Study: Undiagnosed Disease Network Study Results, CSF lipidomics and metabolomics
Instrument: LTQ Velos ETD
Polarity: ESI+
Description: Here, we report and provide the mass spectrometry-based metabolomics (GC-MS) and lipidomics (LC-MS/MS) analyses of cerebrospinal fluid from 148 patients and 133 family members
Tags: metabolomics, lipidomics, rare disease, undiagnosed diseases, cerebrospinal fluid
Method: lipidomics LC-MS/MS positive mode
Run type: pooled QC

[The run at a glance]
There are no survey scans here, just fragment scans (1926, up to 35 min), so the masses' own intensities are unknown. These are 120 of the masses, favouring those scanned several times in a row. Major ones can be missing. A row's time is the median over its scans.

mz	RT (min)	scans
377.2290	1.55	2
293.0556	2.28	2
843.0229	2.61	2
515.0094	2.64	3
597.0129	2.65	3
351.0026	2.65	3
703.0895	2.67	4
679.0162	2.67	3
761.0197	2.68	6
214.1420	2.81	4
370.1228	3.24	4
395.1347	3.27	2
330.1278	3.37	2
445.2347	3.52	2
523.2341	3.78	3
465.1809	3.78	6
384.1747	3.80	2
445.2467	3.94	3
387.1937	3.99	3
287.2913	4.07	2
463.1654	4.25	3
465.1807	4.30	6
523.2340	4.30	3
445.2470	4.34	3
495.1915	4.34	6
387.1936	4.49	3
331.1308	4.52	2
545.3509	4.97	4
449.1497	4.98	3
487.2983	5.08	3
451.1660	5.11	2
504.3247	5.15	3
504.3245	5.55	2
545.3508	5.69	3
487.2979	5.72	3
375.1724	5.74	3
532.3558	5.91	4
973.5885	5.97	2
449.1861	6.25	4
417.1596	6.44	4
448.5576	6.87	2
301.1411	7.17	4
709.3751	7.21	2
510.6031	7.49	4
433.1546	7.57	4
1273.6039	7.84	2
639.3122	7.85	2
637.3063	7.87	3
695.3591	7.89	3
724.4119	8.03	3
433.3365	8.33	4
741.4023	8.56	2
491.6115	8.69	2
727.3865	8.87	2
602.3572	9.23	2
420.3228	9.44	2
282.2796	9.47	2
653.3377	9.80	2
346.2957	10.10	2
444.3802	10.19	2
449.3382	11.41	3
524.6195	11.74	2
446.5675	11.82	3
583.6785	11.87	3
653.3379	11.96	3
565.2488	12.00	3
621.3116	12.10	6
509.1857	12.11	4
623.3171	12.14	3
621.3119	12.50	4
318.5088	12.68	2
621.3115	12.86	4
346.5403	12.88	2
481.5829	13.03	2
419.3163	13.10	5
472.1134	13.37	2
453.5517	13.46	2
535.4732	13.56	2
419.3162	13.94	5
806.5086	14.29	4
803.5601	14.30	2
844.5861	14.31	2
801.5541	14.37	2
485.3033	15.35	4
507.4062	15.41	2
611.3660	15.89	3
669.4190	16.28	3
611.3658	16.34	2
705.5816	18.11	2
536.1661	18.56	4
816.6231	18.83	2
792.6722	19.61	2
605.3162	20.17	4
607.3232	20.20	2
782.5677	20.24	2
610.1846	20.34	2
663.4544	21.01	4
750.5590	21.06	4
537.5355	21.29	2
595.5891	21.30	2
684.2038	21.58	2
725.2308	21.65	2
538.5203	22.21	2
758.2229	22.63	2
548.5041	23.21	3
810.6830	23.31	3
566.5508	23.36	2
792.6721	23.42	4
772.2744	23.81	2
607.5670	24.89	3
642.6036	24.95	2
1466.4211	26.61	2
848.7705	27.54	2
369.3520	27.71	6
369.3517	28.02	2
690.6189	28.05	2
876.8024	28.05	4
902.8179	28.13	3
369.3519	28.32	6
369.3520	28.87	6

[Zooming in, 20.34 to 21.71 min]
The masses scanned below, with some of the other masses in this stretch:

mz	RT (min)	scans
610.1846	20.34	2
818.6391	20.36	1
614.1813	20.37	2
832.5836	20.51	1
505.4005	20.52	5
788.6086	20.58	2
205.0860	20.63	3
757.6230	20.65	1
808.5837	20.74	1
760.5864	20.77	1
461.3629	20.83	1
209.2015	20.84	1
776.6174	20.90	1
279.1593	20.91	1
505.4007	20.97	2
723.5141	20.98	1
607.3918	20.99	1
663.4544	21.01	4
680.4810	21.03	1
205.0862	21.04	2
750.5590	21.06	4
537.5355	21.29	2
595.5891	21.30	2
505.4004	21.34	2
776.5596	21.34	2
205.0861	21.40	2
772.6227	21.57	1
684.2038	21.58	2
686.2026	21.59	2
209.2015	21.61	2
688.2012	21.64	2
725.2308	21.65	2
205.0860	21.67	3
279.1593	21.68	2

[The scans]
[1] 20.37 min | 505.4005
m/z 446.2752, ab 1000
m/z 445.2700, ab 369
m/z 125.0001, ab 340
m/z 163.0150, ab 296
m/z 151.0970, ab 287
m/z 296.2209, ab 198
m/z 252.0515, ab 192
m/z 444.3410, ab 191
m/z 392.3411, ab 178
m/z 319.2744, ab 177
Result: Best ion formula, uncertain: C30H53N2O4+. A better scan would help confirm this.

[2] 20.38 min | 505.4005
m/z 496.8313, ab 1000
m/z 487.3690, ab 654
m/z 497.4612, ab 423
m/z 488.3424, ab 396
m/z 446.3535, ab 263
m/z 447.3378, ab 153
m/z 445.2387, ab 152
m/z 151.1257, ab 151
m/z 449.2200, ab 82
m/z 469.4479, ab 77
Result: Best ion formula, uncertain: C30H53N2O4+. A better scan would help confirm this.

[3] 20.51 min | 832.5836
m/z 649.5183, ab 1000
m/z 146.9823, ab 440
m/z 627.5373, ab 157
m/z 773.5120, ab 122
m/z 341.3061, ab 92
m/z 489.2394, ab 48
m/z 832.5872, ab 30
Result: Tentatively the lipid PC 38:4 (C46H84NO8P, [M+Na]+).
Annotated peaks:
146.9823 C2H5NaO4P+
341.3061 C21H41O3+
489.2394 C25H39NaO6P+
627.5373 C41H71O4+
773.5120 C43H75NaO8P+ loss of C3H9N
832.5872 precursor

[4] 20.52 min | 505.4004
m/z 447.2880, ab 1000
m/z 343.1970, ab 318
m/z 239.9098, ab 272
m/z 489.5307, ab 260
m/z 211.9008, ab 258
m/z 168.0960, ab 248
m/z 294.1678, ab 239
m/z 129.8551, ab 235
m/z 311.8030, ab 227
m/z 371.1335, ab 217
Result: Best ion formula, uncertain: C30H53N2O4+. A better scan would help confirm this. Much of the strong signal is not assigned to this ion.

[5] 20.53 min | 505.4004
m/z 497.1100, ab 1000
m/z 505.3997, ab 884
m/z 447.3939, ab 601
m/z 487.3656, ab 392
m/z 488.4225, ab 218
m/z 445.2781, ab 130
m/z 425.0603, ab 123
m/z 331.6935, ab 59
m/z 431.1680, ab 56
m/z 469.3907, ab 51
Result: Best ion formula, uncertain: C30H53N2O4+. A better scan would help confirm this.

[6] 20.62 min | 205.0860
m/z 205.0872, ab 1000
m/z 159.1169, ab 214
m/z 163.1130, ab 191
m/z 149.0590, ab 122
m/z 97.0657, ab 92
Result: Composition C12H13O3+; not identified further. A better scan would help confirm this.

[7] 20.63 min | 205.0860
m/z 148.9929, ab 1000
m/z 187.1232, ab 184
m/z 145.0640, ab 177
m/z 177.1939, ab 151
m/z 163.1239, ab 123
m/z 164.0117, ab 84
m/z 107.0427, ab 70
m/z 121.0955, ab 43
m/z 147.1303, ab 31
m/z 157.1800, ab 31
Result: Best ion formula, uncertain: C12H13O3+. A better scan would help confirm this. Much of the strong signal is not assigned to this ion.

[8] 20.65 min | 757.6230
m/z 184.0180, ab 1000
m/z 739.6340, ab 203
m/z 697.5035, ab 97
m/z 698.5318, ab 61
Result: Best ion formula, uncertain: C43H86N2O6P+.

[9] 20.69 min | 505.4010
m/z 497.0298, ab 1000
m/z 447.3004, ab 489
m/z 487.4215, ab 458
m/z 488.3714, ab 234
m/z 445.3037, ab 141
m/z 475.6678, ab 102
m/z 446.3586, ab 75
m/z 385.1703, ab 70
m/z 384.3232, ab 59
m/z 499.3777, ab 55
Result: Best ion formula, uncertain: C30H53N2O4+. A better scan would help confirm this. Much of the strong signal is not assigned to this ion.

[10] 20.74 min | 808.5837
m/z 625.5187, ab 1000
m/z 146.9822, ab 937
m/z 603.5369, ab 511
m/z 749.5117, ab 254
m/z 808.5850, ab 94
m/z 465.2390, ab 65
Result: Best ion formula, uncertain: C44H84NNaO8P+. Likely class: Glycerophospholipids.
Annotated peaks:
146.9822 C2H5NaO4P+
465.2390 C23H39NaO6P+
603.5369 C39H71O4+
749.5117 C41H75NaO8P+ loss of C3H9N
808.5850 precursor

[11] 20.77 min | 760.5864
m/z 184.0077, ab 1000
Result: Composition C42H83NO8P+; not identified further. Likely class: Glycerophospholipids.

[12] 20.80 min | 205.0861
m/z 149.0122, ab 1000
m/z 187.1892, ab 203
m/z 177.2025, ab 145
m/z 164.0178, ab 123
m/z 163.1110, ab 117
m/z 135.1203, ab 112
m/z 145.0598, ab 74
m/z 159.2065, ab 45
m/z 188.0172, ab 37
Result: Best ion formula, uncertain: C12H13O3+. A better scan would help confirm this. Much of the strong signal is not assigned to this ion.

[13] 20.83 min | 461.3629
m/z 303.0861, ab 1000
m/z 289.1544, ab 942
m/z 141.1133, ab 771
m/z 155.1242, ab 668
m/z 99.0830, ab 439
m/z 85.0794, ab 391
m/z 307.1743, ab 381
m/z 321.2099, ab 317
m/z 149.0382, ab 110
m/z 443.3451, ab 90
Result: Composition C29H49O4+; not identified further. A better scan would help confirm this. Much of the strong signal is not assigned to this ion.

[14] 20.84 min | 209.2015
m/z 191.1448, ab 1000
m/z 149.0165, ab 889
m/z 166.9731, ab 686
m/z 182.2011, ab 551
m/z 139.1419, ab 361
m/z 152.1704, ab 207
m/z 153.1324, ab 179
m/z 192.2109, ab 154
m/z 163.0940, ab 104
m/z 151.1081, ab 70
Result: Composition C13H25N2+; not identified further. A better scan would help confirm this. Much of the strong signal is not assigned to this ion.

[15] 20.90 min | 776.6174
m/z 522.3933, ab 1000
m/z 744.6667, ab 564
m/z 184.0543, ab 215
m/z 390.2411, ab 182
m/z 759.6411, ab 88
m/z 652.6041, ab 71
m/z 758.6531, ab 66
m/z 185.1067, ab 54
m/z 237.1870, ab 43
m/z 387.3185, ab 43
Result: Likely formula C43H86NO8P ([M+H]+, ion C43H87NO8P+). Likely class: Glycerophospholipids. A better scan would help confirm this.
Annotated peaks:
390.2411 C19H37NO5P+
522.3933 C27H57NO6P+

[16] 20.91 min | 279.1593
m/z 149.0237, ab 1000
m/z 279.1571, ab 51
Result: Tentatively Dibutyl phthalate, CCCCOC(=O)c1ccccc1C(=O)OCCCC or a related isomer (C16H22O4, [M+H]+). Likely class: Benzene and substituted derivatives.
Annotated peaks:
149.0237 C8H5O3+
279.1571 precursor

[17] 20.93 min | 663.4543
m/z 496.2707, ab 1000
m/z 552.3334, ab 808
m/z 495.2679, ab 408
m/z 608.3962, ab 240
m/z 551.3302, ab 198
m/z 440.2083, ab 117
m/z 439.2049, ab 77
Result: [M+H]+ of C42H63O4P, probably Tris(2,4-di-tert-butylphenyl)phosphate, CC(C)(C)c1ccc(OP(=O)(Oc2ccc(C(C)(C)C)cc2C(C)(C)C)Oc2ccc(C(C)(C)C)cc2C(C)(C)C)c(C(C)(C)C)c1.

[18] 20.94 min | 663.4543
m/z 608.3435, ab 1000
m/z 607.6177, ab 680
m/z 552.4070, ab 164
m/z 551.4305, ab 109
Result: Best ion formula, uncertain: C42H64O4P+. A better scan would help confirm this. Much of the strong signal is not assigned to this ion.

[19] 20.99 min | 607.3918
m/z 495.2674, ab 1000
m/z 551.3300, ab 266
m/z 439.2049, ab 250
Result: Likely formula C38H55O4P ([M+H]+, ion C38H56O4P+). Likely class: Organic phosphoric acids and derivatives.
Annotated peaks:
439.2049 C26H32O4P+
495.2674 C30H40O4P+
551.3300 C34H48O4P+ loss of C4H8
Possible structures for C38H55O4P [M+H]+ (probability):
CC(C)(C)c1ccc(OP(=O)(Oc2ccc(C(C)(C)C)cc2C(C)(C)C)Oc2ccc(C(C)(C)C)cc2C(C)(C)C)cc1 (in silico) 16%
(2-tert-butylphenyl) bis(2,4-ditert-butylphenyl) phosphate, CC(C)(C)c1ccc(OP(=O)(Oc2ccccc2C(C)(C)C)Oc2ccc(C(C)(C)C)cc2C(C)(C)C)c(C(C)(C)C)c1 4%
not listed 80%

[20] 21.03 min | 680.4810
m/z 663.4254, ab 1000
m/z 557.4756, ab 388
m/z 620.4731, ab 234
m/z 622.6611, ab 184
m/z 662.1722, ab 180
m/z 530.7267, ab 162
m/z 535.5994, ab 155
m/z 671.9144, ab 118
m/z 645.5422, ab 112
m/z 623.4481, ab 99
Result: Best ion formula, uncertain: C42H67NO4P+. Another ion of the same compound would help confirm this.

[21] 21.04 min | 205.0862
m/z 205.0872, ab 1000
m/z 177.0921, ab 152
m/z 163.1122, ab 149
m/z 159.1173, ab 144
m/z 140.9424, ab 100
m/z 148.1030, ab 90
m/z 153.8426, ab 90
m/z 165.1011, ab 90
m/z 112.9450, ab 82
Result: Best ion formula, uncertain: C12H13O3+.

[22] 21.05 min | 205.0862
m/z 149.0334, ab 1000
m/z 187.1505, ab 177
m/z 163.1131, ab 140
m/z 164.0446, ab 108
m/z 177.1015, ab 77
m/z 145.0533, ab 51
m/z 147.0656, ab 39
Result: Best ion formula, uncertain: C12H13O3+. A better scan would help confirm this. Much of the strong signal is not assigned to this ion.

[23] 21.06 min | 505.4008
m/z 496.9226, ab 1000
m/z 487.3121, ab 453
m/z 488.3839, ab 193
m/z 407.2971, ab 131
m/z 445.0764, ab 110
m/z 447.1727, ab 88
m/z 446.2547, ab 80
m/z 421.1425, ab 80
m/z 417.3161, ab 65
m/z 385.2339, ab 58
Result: Best ion formula, uncertain: C30H53N2O4+. A better scan would help confirm this. Much of the strong signal is not assigned to this ion.

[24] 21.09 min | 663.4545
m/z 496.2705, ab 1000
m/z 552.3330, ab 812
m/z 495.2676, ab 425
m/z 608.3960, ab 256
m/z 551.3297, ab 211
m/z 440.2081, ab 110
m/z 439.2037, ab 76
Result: [M+H]+ of C42H63O4P; best candidate, uncertain: Tris(2,4-di-tert-butylphenyl)phosphate, CC(C)(C)c1ccc(OP(=O)(Oc2ccc(C(C)(C)C)cc2C(C)(C)C)Oc2ccc(C(C)(C)C)cc2C(C)(C)C)c(C(C)(C)C)c1.

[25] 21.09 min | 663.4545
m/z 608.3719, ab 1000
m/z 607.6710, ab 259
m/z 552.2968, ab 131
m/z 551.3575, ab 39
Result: Composition C42H64O4P+; not identified further. A better scan would help confirm this. Much of the strong signal is not assigned to this ion.

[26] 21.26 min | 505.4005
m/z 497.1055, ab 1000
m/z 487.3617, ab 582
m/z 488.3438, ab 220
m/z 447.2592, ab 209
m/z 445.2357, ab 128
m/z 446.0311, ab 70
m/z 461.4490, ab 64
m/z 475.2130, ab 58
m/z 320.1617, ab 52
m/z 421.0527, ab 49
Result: Best ion formula, uncertain: C30H53N2O4+. A better scan would help confirm this.

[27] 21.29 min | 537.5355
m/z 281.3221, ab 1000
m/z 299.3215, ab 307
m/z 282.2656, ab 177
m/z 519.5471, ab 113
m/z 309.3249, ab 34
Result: Best ion formula, uncertain: C34H69N2O2+. A better scan would help confirm this.
Annotated peaks:
281.3221 C20H41+

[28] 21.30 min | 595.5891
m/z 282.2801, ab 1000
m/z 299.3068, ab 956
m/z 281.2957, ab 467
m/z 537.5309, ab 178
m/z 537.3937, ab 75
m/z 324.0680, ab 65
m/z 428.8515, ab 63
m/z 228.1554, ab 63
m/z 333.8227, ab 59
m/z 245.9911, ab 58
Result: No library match. Tentative formulas, best first: C36H75N4O2+ 0.12.

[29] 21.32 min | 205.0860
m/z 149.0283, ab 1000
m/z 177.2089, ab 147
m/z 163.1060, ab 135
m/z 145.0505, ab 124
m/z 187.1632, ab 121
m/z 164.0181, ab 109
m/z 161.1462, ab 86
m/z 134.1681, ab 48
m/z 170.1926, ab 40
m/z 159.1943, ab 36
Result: Best ion formula, uncertain: C12H13O3+. A better scan would help confirm this. Much of the strong signal is not assigned to this ion.

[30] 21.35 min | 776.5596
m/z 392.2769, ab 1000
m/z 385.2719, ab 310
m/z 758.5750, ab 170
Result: Best ion formula, uncertain: C45H79NO7P+.

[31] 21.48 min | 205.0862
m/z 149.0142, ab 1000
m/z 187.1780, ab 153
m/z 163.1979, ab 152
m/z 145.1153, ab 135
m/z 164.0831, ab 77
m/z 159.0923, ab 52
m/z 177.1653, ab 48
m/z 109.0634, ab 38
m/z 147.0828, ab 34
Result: Best ion formula, uncertain: C12H13O3+. A better scan would help confirm this. Much of the strong signal is not assigned to this ion.

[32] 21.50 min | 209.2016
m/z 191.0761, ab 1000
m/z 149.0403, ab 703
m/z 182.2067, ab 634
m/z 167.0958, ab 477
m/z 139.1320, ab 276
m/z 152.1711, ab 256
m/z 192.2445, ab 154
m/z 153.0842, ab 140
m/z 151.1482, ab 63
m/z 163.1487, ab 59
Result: Composition C13H25N2+; not identified further. A better scan would help confirm this. Much of the strong signal is not assigned to this ion.

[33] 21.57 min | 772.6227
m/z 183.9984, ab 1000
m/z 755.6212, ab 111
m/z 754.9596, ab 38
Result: Best ion formula, uncertain: C44H87NO7P+. A better scan would help confirm this.

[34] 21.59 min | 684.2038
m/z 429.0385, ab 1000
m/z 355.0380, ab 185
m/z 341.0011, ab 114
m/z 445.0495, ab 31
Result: Likely siloxane background ion. A better scan would help confirm this.

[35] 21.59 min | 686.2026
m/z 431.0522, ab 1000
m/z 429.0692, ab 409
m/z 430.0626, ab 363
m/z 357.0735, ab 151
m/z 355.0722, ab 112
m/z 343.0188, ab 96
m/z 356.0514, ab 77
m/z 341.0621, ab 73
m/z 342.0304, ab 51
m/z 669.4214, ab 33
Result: Likely siloxane background ion. A better scan would help confirm this.

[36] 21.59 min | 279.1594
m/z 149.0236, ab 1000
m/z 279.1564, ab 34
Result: Likely formula C16H22O4 ([M+H]+, ion C16H23O4+).
Annotated peaks:
149.0236 C8H5O3+
279.1564 precursor
Possible structures for C16H22O4 [M+H]+ (probability):
Dibutyl phthalate, CCCCOC(=O)c1ccccc1C(=O)OCCCC 30%
Diisobutyl phthalate, CC(C)COC(=O)c1ccccc1C(=O)OCC(C)C 6%
Octyl hydrogen phthalate, CCCCCCCCOC(=O)c1ccccc1C(=O)O 6%
not listed 58%

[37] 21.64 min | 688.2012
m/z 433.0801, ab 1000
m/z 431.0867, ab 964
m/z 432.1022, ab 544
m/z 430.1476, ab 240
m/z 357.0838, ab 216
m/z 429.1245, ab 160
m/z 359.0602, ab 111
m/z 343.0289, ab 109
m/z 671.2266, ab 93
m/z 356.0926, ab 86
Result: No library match. Tentative formulas, best first: C34H35NNaO13+ 0.17.

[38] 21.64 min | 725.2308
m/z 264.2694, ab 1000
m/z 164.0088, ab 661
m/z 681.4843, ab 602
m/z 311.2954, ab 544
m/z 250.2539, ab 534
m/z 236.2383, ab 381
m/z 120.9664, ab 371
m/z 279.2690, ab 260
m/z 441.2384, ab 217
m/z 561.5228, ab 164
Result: Best ion formula, uncertain: C33H41O18+. A better scan would help confirm this. Much of the strong signal is not assigned to this ion.

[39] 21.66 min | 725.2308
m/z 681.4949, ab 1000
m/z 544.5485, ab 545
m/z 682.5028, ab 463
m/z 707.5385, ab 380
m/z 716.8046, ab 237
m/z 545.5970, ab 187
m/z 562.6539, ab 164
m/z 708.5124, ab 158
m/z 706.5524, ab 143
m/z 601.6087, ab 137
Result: Best ion formula, uncertain: C33H41O18+. A better scan would help confirm this. Much of the strong signal is not assigned to this ion.

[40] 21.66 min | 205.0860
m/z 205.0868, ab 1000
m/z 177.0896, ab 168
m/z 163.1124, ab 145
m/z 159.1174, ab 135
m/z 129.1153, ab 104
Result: Best ion formula, uncertain: C12H13O3+. A better scan would help confirm this.

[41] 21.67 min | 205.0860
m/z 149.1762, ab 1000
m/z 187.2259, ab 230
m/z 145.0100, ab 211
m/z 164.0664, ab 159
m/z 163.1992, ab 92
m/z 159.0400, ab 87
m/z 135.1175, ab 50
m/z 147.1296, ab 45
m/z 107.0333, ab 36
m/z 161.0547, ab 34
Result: Composition C12H13O3+; not identified further. A better scan would help confirm this. Much of the strong signal is not assigned to this ion.

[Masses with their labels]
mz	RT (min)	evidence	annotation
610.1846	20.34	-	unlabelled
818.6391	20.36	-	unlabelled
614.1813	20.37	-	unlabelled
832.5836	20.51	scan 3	tentatively PC 38:4, C46H84NO8P [M+Na]+
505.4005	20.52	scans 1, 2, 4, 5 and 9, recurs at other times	tentatively C30H53N2O4+ (perhaps background, or a peak's tail)
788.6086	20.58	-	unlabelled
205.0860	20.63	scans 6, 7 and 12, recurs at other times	probably C12H13O3+ (perhaps background, or a peak's tail)
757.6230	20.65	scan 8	tentatively C43H86N2O6P+
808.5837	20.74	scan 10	tentatively C44H84NNaO8P+
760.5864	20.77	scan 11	C42H83NO8P+
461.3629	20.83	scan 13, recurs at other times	probably C29H49O4+ (the spectrum may be mixed) (perhaps background, or a peak's tail)
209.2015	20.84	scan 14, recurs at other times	probably C13H25N2+ (the spectrum may be mixed) (perhaps background, or a peak's tail)
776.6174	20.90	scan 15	probably C43H86NO8P [M+H]+
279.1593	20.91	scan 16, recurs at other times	tentatively Dibutyl phthalate or an isomer, C16H22O4 [M+H]+, usually a lab contaminant (perhaps background, or a peak's tail)
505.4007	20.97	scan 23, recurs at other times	tentatively C30H53N2O4+ (the spectrum may be mixed) (perhaps background, or a peak's tail)
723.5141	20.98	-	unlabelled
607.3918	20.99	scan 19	probably C38H55O4P [M+H]+
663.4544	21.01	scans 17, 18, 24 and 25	likely Tris(2,4-di-tert-butylphenyl)phosphate, C42H63O4P [M+H]+, usually a lab contaminant
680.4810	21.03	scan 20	tentatively C42H67NO4P+
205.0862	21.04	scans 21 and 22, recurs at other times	tentatively C12H13O3+ (perhaps background, or a peak's tail)
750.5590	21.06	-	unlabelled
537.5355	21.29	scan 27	tentatively C34H69N2O2+
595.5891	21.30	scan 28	unlabelled
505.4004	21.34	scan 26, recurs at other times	tentatively C30H53N2O4+ (perhaps background, or a peak's tail)
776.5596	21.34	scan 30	tentatively C45H79NO7P+
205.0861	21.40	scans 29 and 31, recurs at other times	tentatively C12H13O3+ (the spectrum may be mixed) (perhaps background, or a peak's tail)
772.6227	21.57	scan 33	tentatively C44H87NO7P+
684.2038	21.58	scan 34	probably a siloxane background ion
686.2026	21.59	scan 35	probably a siloxane background ion
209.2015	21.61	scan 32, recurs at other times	probably C13H25N2+ (the spectrum may be mixed) (perhaps background, or a peak's tail)
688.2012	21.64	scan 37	unlabelled
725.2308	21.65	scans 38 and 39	tentatively C33H41O18+ (the spectrum may be mixed)
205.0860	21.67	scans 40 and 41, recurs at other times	tentatively C12H13O3+ (perhaps background, or a peak's tail)
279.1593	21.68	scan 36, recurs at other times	probably C16H22O4 [M+H]+ (perhaps background, or a peak's tail)